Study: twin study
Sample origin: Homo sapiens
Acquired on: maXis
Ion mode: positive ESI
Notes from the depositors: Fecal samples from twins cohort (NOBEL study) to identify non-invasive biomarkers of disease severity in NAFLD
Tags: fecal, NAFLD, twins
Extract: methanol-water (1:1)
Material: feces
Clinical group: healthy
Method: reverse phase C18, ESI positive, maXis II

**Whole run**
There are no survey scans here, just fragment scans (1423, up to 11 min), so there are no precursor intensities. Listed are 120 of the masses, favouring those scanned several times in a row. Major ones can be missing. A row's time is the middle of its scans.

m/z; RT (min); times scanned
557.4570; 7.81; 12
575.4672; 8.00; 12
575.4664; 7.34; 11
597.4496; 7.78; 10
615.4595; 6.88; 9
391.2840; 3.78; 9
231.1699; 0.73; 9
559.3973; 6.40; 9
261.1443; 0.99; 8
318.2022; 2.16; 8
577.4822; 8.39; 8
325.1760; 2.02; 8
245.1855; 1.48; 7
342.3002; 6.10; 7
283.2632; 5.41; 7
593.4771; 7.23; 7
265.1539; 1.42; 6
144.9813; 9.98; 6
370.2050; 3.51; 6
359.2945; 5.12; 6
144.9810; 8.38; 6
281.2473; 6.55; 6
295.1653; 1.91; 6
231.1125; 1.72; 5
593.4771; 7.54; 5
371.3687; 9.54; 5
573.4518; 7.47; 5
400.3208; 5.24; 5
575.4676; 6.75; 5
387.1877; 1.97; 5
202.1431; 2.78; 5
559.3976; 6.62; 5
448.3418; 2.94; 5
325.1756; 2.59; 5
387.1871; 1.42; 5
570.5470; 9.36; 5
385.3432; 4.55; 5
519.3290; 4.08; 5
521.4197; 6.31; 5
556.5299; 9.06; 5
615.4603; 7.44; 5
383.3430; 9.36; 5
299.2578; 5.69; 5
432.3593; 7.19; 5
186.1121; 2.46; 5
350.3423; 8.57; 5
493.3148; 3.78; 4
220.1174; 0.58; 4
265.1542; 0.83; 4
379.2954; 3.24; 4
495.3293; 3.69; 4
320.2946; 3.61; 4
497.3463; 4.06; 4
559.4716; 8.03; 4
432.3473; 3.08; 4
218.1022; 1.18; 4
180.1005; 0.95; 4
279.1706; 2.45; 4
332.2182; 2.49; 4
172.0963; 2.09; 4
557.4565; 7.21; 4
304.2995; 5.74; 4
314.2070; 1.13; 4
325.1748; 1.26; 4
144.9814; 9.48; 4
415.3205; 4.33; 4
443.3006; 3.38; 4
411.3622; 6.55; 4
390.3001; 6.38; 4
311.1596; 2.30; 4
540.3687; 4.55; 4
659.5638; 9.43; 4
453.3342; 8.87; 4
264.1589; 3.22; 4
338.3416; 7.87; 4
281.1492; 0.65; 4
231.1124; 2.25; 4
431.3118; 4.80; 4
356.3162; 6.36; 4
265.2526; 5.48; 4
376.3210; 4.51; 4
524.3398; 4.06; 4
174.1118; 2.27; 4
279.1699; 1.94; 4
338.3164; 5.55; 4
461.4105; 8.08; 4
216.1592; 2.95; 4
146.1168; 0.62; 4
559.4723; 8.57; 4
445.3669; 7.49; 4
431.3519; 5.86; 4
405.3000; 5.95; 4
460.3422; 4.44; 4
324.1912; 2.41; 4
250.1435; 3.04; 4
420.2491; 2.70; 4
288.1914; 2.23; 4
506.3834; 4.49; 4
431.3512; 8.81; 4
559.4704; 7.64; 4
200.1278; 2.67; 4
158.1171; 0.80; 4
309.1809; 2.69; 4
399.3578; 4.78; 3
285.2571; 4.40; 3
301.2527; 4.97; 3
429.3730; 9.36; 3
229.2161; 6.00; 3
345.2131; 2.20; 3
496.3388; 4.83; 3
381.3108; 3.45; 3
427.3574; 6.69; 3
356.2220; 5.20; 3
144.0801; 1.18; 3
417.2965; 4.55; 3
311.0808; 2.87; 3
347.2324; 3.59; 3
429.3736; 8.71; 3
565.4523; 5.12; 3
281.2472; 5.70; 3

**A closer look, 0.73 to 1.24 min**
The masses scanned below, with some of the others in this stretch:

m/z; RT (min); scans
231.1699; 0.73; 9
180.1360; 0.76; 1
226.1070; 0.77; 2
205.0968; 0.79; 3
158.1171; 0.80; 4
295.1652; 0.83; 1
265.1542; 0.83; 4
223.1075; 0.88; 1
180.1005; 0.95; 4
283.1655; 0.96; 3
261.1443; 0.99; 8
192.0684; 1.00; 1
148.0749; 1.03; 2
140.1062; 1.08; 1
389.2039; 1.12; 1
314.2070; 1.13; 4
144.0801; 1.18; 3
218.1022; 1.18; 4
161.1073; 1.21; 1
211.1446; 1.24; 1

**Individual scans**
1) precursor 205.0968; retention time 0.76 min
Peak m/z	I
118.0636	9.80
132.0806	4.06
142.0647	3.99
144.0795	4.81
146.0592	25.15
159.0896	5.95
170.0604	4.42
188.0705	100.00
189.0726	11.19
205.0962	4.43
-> [M+H]+, C11H12N2O2, NC(Cc1c[nH]c2ccccc12)C(=O)O, Tryptophan [level 2] Alternative with the same formula: O=C(O)CNCc1c[nH]c2ccccc12. (Indoles and derivatives).
Assigned peaks: m/z 205.0962 C11H13N2O2+ precursor | m/z 146.0592 C9H8NO+ (C2H5NO lost) | m/z 144.0795 C10H10N+ (CH3NO2 lost) | m/z 142.0647 C10H8N+ (CH5NO2 lost) | m/z 132.0806 C9H10N+ (C2H3NO2 lost) | m/z 118.0636 C8H8N+ (C3H5NO2 lost)

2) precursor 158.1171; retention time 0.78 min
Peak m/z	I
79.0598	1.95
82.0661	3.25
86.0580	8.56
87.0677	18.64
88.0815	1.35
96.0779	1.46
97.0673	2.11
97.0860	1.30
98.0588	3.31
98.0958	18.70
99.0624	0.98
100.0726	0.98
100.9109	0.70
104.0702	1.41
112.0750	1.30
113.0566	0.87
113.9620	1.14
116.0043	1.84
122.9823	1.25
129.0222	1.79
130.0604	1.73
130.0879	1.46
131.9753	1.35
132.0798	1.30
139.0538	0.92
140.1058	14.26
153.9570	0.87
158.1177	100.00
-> Ion C8H16NO2+, likely [M+H]+ of C8H15NO2; structure open. This scan alone may not settle the call.
Assigned peaks: m/z 158.1177 C8H16NO2+ precursor | m/z 140.1058 C8H14NO+ (H2O lost) | m/z 112.0750 C6H10NO+ (C2H6O lost) | m/z 104.0702 C4H10NO2+ (C4H6 lost) | m/z 98.0958 C6H12N+ (C2H4O2 lost) | m/z 98.0588 C5H8NO+ (C3H8O lost)

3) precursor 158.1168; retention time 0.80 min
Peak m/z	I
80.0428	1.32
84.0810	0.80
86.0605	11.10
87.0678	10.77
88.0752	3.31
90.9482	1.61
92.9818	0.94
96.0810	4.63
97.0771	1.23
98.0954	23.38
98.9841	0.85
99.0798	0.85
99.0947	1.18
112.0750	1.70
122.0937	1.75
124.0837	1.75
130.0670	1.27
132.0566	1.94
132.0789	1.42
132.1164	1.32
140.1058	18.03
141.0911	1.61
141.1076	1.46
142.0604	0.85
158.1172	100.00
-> Ion C8H16NO2+, likely [M+H]+ of C8H15NO2; structure open. This scan alone may not settle the call.
Assigned peaks: m/z 158.1172 C8H16NO2+ precursor | m/z 141.0911 C8H13O2+ (NH3 lost) | m/z 140.1058 C8H14NO+ (H2O lost) | m/z 112.0750 C6H10NO+ (C2H6O lost) | m/z 98.0954 C6H12N+ (C2H4O2 lost) | m/z 96.0810 C6H10N+ (C2H6O2 lost) | m/z 88.0752 C4H10NO+ (C4H6O lost) | m/z 86.0605 C4H8NO+ (C4H8O lost)

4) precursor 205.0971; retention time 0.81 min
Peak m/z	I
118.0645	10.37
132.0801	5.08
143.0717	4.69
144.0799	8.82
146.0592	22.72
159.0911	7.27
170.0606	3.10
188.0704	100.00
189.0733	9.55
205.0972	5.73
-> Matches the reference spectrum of Tryptophan. Formula C11H12N2O2, ion [M+H]+, structure NC(Cc1c[nH]c2ccccc12)C(=O)O. Alternative with the same formula: O=C(O)CNCc1c[nH]c2ccccc12. Belongs to Organoheterocyclic compounds / Indoles and derivatives.
Assigned peaks: m/z 205.0972 C11H13N2O2+ precursor | m/z 188.0704 C11H10NO2+ (NH3 lost) | m/z 159.0911 C10H11N2+ (CH2O2 lost) | m/z 146.0592 C9H8NO+ (C2H5NO lost) | m/z 144.0799 C10H10N+ (CH3NO2 lost) | m/z 132.0801 C9H10N+ (C2H3NO2 lost) | m/z 118.0645 C8H8N+ (C3H5NO2 lost)

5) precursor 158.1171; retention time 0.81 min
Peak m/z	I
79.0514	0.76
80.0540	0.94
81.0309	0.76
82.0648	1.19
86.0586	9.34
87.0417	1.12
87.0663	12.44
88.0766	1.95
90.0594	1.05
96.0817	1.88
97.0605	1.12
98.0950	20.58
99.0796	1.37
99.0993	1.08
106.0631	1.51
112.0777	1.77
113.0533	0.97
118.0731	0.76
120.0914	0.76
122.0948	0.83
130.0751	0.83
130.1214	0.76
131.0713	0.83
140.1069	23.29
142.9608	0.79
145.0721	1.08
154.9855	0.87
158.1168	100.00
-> Ion C8H16NO2+, likely [M+H]+ of C8H15NO2; structure open. This scan alone may not settle the call.
Assigned peaks: m/z 158.1168 C8H16NO2+ precursor | m/z 140.1069 C8H14NO+ (H2O lost) | m/z 99.0796 C6H11O+ (C2H5NO lost) | m/z 98.0950 C6H12N+ (C2H4O2 lost) | m/z 86.0586 C4H8NO+ (C4H8O lost) | m/z 82.0648 C5H8N+ (C3H8O2 lost)

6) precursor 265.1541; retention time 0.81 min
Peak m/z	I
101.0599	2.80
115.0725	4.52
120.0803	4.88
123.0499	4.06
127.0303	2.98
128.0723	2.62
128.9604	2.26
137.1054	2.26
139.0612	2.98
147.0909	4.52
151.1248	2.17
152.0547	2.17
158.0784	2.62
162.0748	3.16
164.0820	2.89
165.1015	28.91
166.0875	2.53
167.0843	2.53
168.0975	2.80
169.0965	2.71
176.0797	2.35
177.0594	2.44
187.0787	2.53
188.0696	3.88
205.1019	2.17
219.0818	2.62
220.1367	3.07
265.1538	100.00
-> Ion formula probably C14H21N2O3+.
Assigned peaks: m/z 265.1538 C14H21N2O3+ precursor | m/z 188.0696 C11H10NO2+ | m/z 169.0965 C8H13N2O2+ (C6H8O lost) | m/z 167.0843 C13H11+ | m/z 165.1015 C9H13N2O+ | m/z 164.0820 C10H12O2+• | m/z 147.0909 C9H11N2+ | m/z 139.0612 C7H9NO2+• | m/z 120.0803 C8H10N+ | m/z 101.0599 C5H9O2+

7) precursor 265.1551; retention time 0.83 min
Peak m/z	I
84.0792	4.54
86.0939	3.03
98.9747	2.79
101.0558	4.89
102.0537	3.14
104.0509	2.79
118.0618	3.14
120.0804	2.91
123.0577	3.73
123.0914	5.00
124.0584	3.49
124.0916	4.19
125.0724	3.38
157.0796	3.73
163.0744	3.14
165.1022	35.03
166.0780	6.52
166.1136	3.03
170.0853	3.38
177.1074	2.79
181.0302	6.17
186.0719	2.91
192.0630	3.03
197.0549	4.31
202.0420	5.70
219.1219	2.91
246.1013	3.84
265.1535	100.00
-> Ion formula probably C14H21N2O3+. This scan alone may not settle the call.

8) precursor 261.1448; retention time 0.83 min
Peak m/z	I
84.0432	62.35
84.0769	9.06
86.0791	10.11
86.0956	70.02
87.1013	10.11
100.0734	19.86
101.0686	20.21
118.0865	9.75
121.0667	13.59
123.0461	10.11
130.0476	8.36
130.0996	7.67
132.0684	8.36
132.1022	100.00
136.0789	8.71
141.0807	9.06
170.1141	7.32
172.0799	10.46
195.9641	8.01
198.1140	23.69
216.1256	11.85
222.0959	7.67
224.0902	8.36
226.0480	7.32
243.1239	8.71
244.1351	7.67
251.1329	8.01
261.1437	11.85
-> Ion formula probably C11H21N2O5+.

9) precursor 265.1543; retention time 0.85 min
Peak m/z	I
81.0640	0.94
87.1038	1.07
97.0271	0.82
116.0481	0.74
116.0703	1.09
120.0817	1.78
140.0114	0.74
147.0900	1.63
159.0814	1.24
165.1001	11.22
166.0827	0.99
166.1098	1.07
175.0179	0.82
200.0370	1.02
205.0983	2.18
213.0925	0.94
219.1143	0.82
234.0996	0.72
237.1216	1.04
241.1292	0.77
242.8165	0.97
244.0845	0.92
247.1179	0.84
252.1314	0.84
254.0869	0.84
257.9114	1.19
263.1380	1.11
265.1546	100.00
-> Ion formula probably C14H21N2O3+.

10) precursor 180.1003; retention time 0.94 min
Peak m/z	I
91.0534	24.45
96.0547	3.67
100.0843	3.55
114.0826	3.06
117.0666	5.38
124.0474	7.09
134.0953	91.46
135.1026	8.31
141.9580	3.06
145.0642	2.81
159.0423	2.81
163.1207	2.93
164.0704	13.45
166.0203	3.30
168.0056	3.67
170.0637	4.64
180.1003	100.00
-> Precursor loses CH2O2 to 134.0953. Fragments with one fitting formula: 134.0953 C9H12N+, 91.0534 C7H7+. Commonly read as 91.0534 (benzyl or tropylium), though other structures fit.

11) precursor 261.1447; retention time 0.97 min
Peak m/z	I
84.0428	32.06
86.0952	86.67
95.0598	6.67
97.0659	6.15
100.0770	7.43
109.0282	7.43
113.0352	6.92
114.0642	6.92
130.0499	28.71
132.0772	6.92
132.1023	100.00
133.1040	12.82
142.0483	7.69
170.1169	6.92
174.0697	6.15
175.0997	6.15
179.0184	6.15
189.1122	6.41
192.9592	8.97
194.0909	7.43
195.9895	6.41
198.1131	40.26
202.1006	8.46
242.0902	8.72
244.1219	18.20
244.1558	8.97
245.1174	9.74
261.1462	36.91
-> Ion formula probably C11H21N2O5+.

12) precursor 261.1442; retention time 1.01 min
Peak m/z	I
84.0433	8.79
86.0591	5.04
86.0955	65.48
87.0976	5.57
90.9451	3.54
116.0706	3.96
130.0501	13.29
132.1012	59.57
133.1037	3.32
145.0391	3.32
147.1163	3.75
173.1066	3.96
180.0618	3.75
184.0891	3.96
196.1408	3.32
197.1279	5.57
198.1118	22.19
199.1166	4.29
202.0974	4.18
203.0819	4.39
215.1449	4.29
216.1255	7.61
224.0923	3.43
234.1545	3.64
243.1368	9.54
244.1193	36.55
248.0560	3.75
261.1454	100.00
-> Precursor loses C5H7NO3 to 132.1012. Fragments with one fitting formula: 147.1163 C11H15+, 132.1012 C6H14NO2+, 86.0955 C5H12N+, 86.0591 C4H8NO+, 84.0433 C4H6NO+. Commonly read as 86.0955 (leucine or isoleucine immonium), though other structures fit.

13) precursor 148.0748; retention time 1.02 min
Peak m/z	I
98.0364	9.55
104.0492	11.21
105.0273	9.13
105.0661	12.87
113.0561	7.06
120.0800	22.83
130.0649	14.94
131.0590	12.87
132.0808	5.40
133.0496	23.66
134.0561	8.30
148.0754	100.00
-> Ion formula probably C9H10NO+. This scan alone may not settle the call.

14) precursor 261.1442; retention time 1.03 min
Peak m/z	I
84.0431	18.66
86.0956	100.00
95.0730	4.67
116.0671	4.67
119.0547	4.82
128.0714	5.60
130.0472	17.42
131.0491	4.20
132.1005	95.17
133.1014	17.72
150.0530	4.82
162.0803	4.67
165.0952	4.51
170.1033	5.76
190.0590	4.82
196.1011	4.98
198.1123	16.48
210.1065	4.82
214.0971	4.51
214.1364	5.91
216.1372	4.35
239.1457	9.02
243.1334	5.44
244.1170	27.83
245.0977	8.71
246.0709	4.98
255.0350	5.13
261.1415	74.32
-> [M+H]+ of C11H20N2O5; a weak lead is gamma-Glutamylleucine, CC(C)CC(NC(=O)CCC(N)C(=O)O)C(=O)O or something close to it. Likely class: Carboxylic acids and derivatives.
Chance of each structure for C11H20N2O5 [M+H]+: 45% gamma-Glutamylleucine, CC(C)CC(NC(=O)CCC(N)C(=O)O)C(=O)O | 28% gamma-Glu-Ile, CCC(C)C(NC(=O)CCC(N)C(=O)O)C(=O)O | 5% 2-[[(4S)-4-amino-4-carboxybutanoyl]amino]hexanoic acid, CCCCC(NC(=O)CCC(N)C(=O)O)C(=O)O | 22% none of these
Assigned peaks: m/z 261.1415 C11H21N2O5+ precursor | m/z 244.1170 C11H18NO5+ (NH3 lost) | m/z 243.1334 C11H19N2O4+ (H2O lost) | m/z 132.1005 C6H14NO2+ | m/z 86.0956 C5H12N+ | m/z 84.0431 C4H6NO+

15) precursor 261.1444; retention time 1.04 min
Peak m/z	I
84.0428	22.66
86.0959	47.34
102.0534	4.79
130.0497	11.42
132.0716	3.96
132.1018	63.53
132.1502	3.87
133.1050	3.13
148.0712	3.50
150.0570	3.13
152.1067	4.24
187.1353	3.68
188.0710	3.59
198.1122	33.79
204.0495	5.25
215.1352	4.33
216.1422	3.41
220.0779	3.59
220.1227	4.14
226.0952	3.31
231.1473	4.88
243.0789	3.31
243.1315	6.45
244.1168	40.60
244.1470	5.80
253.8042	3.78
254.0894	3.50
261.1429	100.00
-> [M+H]+ of C11H20N2O5; a weak lead is gamma-Glutamylleucine, CC(C)CC(NC(=O)CCC(N)C(=O)O)C(=O)O or something close to it. Likely class: Carboxylic acids and derivatives.
Assigned peaks: m/z 261.1429 C11H21N2O5+ precursor | m/z 244.1168 C11H18NO5+ (NH3 lost) | m/z 243.1315 C11H19N2O4+ (H2O lost) | m/z 198.1122 C10H16NO3+ (CH5NO2 lost) | m/z 152.1067 C9H14NO+ | m/z 132.1018 C6H14NO2+ | m/z 130.0497 C5H8NO3+ | m/z 102.0534 C4H8NO2+ | m/z 86.0959 C5H12N+

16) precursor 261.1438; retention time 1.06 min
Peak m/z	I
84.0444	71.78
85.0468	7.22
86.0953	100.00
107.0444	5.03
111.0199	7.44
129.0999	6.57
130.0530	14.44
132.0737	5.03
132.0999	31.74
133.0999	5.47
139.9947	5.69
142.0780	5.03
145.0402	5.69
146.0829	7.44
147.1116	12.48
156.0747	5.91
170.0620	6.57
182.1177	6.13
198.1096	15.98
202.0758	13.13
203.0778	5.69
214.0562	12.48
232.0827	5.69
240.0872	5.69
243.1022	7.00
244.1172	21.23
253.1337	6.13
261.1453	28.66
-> [M+H]+ of C11H20N2O5; a weak lead is gamma-Glutamylleucine, CC(C)CC(NC(=O)CCC(N)C(=O)O)C(=O)O or something close to it. Likely class: Carboxylic acids and derivatives.
Chance of each structure for C11H20N2O5 [M+H]+: 45% gamma-Glutamylleucine, CC(C)CC(NC(=O)CCC(N)C(=O)O)C(=O)O | 18% gamma-Glu-Ile, CCC(C)C(NC(=O)CCC(N)C(=O)O)C(=O)O | 6% Glu-Leu, CC(C)CC(NC(=O)C(N)CCC(=O)O)C(=O)O | 3% 2-[[(4S)-4-amino-4-carboxybutanoyl]amino]hexanoic acid, CCCCC(NC(=O)CCC(N)C(=O)O)C(=O)O | 28% none of these
Assigned peaks: m/z 261.1453 C11H21N2O5+ precursor | m/z 244.1172 C11H18NO5+ (NH3 lost) | m/z 147.1116 C6H15N2O2+ | m/z 133.0999 C10H13+ | m/z 107.0444 C2H7N2O3+ | m/z 86.0953 C5H12N+ | m/z 84.0444 C4H6NO+

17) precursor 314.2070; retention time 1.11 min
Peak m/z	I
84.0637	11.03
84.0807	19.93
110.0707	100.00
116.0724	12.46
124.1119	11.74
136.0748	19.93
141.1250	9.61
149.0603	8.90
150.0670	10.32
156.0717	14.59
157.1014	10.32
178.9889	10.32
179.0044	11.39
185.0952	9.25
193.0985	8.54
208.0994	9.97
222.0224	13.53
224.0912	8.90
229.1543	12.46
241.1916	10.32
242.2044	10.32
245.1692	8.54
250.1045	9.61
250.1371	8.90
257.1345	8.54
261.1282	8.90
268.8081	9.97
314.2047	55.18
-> Ion formula probably C15H28N3O4+.
Assigned peaks: m/z 314.2047 C15H28N3O4+ precursor | m/z 185.0952 C13H13O+ | m/z 150.0670 C9H10O2+• | m/z 136.0748 C8H10NO+ | m/z 124.1119 C8H14N+ | m/z 110.0707 C5H8N3+ | m/z 84.0807 C5H10N+

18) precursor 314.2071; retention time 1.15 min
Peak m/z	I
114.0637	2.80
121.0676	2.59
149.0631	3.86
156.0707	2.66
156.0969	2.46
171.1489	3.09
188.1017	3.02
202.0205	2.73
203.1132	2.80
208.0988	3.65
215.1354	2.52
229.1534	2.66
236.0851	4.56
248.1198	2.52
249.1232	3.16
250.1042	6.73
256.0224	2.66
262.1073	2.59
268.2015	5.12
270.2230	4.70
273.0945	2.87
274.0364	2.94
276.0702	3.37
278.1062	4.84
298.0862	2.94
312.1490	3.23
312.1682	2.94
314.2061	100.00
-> Composition C15H28N3O4+; not identified further. This scan alone may not settle the call.

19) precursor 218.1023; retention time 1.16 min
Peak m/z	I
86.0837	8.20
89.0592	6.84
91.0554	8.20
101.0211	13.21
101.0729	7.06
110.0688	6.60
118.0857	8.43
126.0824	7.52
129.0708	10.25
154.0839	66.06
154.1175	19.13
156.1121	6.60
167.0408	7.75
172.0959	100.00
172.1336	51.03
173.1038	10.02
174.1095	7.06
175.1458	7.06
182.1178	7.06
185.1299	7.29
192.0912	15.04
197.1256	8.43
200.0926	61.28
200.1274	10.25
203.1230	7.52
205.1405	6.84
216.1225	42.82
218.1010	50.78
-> Ion C9H16NO5+, likely [M+H]+ of C9H15NO5; structure open.

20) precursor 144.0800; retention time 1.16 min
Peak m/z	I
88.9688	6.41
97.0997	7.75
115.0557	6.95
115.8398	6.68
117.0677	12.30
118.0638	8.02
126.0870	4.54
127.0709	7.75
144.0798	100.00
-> Composition C10H10N+; not identified further. This scan alone may not settle the call.

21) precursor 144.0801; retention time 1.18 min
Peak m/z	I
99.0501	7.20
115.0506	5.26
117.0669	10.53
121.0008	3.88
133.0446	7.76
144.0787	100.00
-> Ion formula probably C10H10N+. This scan alone may not settle the call.

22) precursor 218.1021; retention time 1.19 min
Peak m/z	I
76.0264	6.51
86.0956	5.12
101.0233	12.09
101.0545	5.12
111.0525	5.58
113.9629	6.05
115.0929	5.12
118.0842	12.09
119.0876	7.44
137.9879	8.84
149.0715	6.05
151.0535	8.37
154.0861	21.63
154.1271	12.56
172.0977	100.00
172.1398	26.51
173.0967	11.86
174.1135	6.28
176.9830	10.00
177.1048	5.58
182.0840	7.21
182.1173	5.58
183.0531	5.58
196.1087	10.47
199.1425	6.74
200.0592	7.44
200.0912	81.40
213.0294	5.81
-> Ion C9H16NO5+, likely [M+H]+ of C9H15NO5; structure open.

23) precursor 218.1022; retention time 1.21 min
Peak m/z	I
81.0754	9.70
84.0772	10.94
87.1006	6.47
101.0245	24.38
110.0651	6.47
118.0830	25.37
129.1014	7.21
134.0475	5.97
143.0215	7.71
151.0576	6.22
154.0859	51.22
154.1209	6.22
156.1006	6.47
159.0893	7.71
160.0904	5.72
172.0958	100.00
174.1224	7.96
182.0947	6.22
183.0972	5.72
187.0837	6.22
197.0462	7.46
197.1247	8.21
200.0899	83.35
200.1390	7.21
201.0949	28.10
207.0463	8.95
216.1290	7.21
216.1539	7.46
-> Ion C9H16NO5+, likely [M+H]+ of C9H15NO5; structure open. This scan alone may not settle the call.
Assigned peaks: m/z 200.0899 C9H14NO4+ (H2O lost) | m/z 172.0958 C8H14NO3+ (CH2O2 lost) | m/z 156.1006 C8H14NO2+ (CH2O3 lost) | m/z 154.0859 C8H12NO2+ (CH2O2 + H2O lost)

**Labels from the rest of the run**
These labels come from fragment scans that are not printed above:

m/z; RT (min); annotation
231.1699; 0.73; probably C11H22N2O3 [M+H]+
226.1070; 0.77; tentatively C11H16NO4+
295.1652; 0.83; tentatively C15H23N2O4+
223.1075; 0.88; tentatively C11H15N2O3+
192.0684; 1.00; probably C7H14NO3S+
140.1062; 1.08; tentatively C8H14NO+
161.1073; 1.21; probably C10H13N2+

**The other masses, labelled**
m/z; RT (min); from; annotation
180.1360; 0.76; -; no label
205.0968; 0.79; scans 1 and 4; putatively Tryptophan or an isomer, C11H12N2O2 [M+H]+
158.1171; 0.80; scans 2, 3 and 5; probably C8H15NO2 [M+H]+
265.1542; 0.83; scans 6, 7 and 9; tentatively C14H21N2O3+
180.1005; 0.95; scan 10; no label
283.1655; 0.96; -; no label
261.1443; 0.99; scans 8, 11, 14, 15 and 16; tentatively gamma-Glutamylleucine or an isomer, C11H20N2O5 [M+H]+
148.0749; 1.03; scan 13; tentatively C9H10NO+
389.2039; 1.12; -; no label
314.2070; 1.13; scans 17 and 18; tentatively C15H28N3O4+
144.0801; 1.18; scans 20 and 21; probably C10H10N+
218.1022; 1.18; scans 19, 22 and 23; probably C9H15NO5 [M+H]+
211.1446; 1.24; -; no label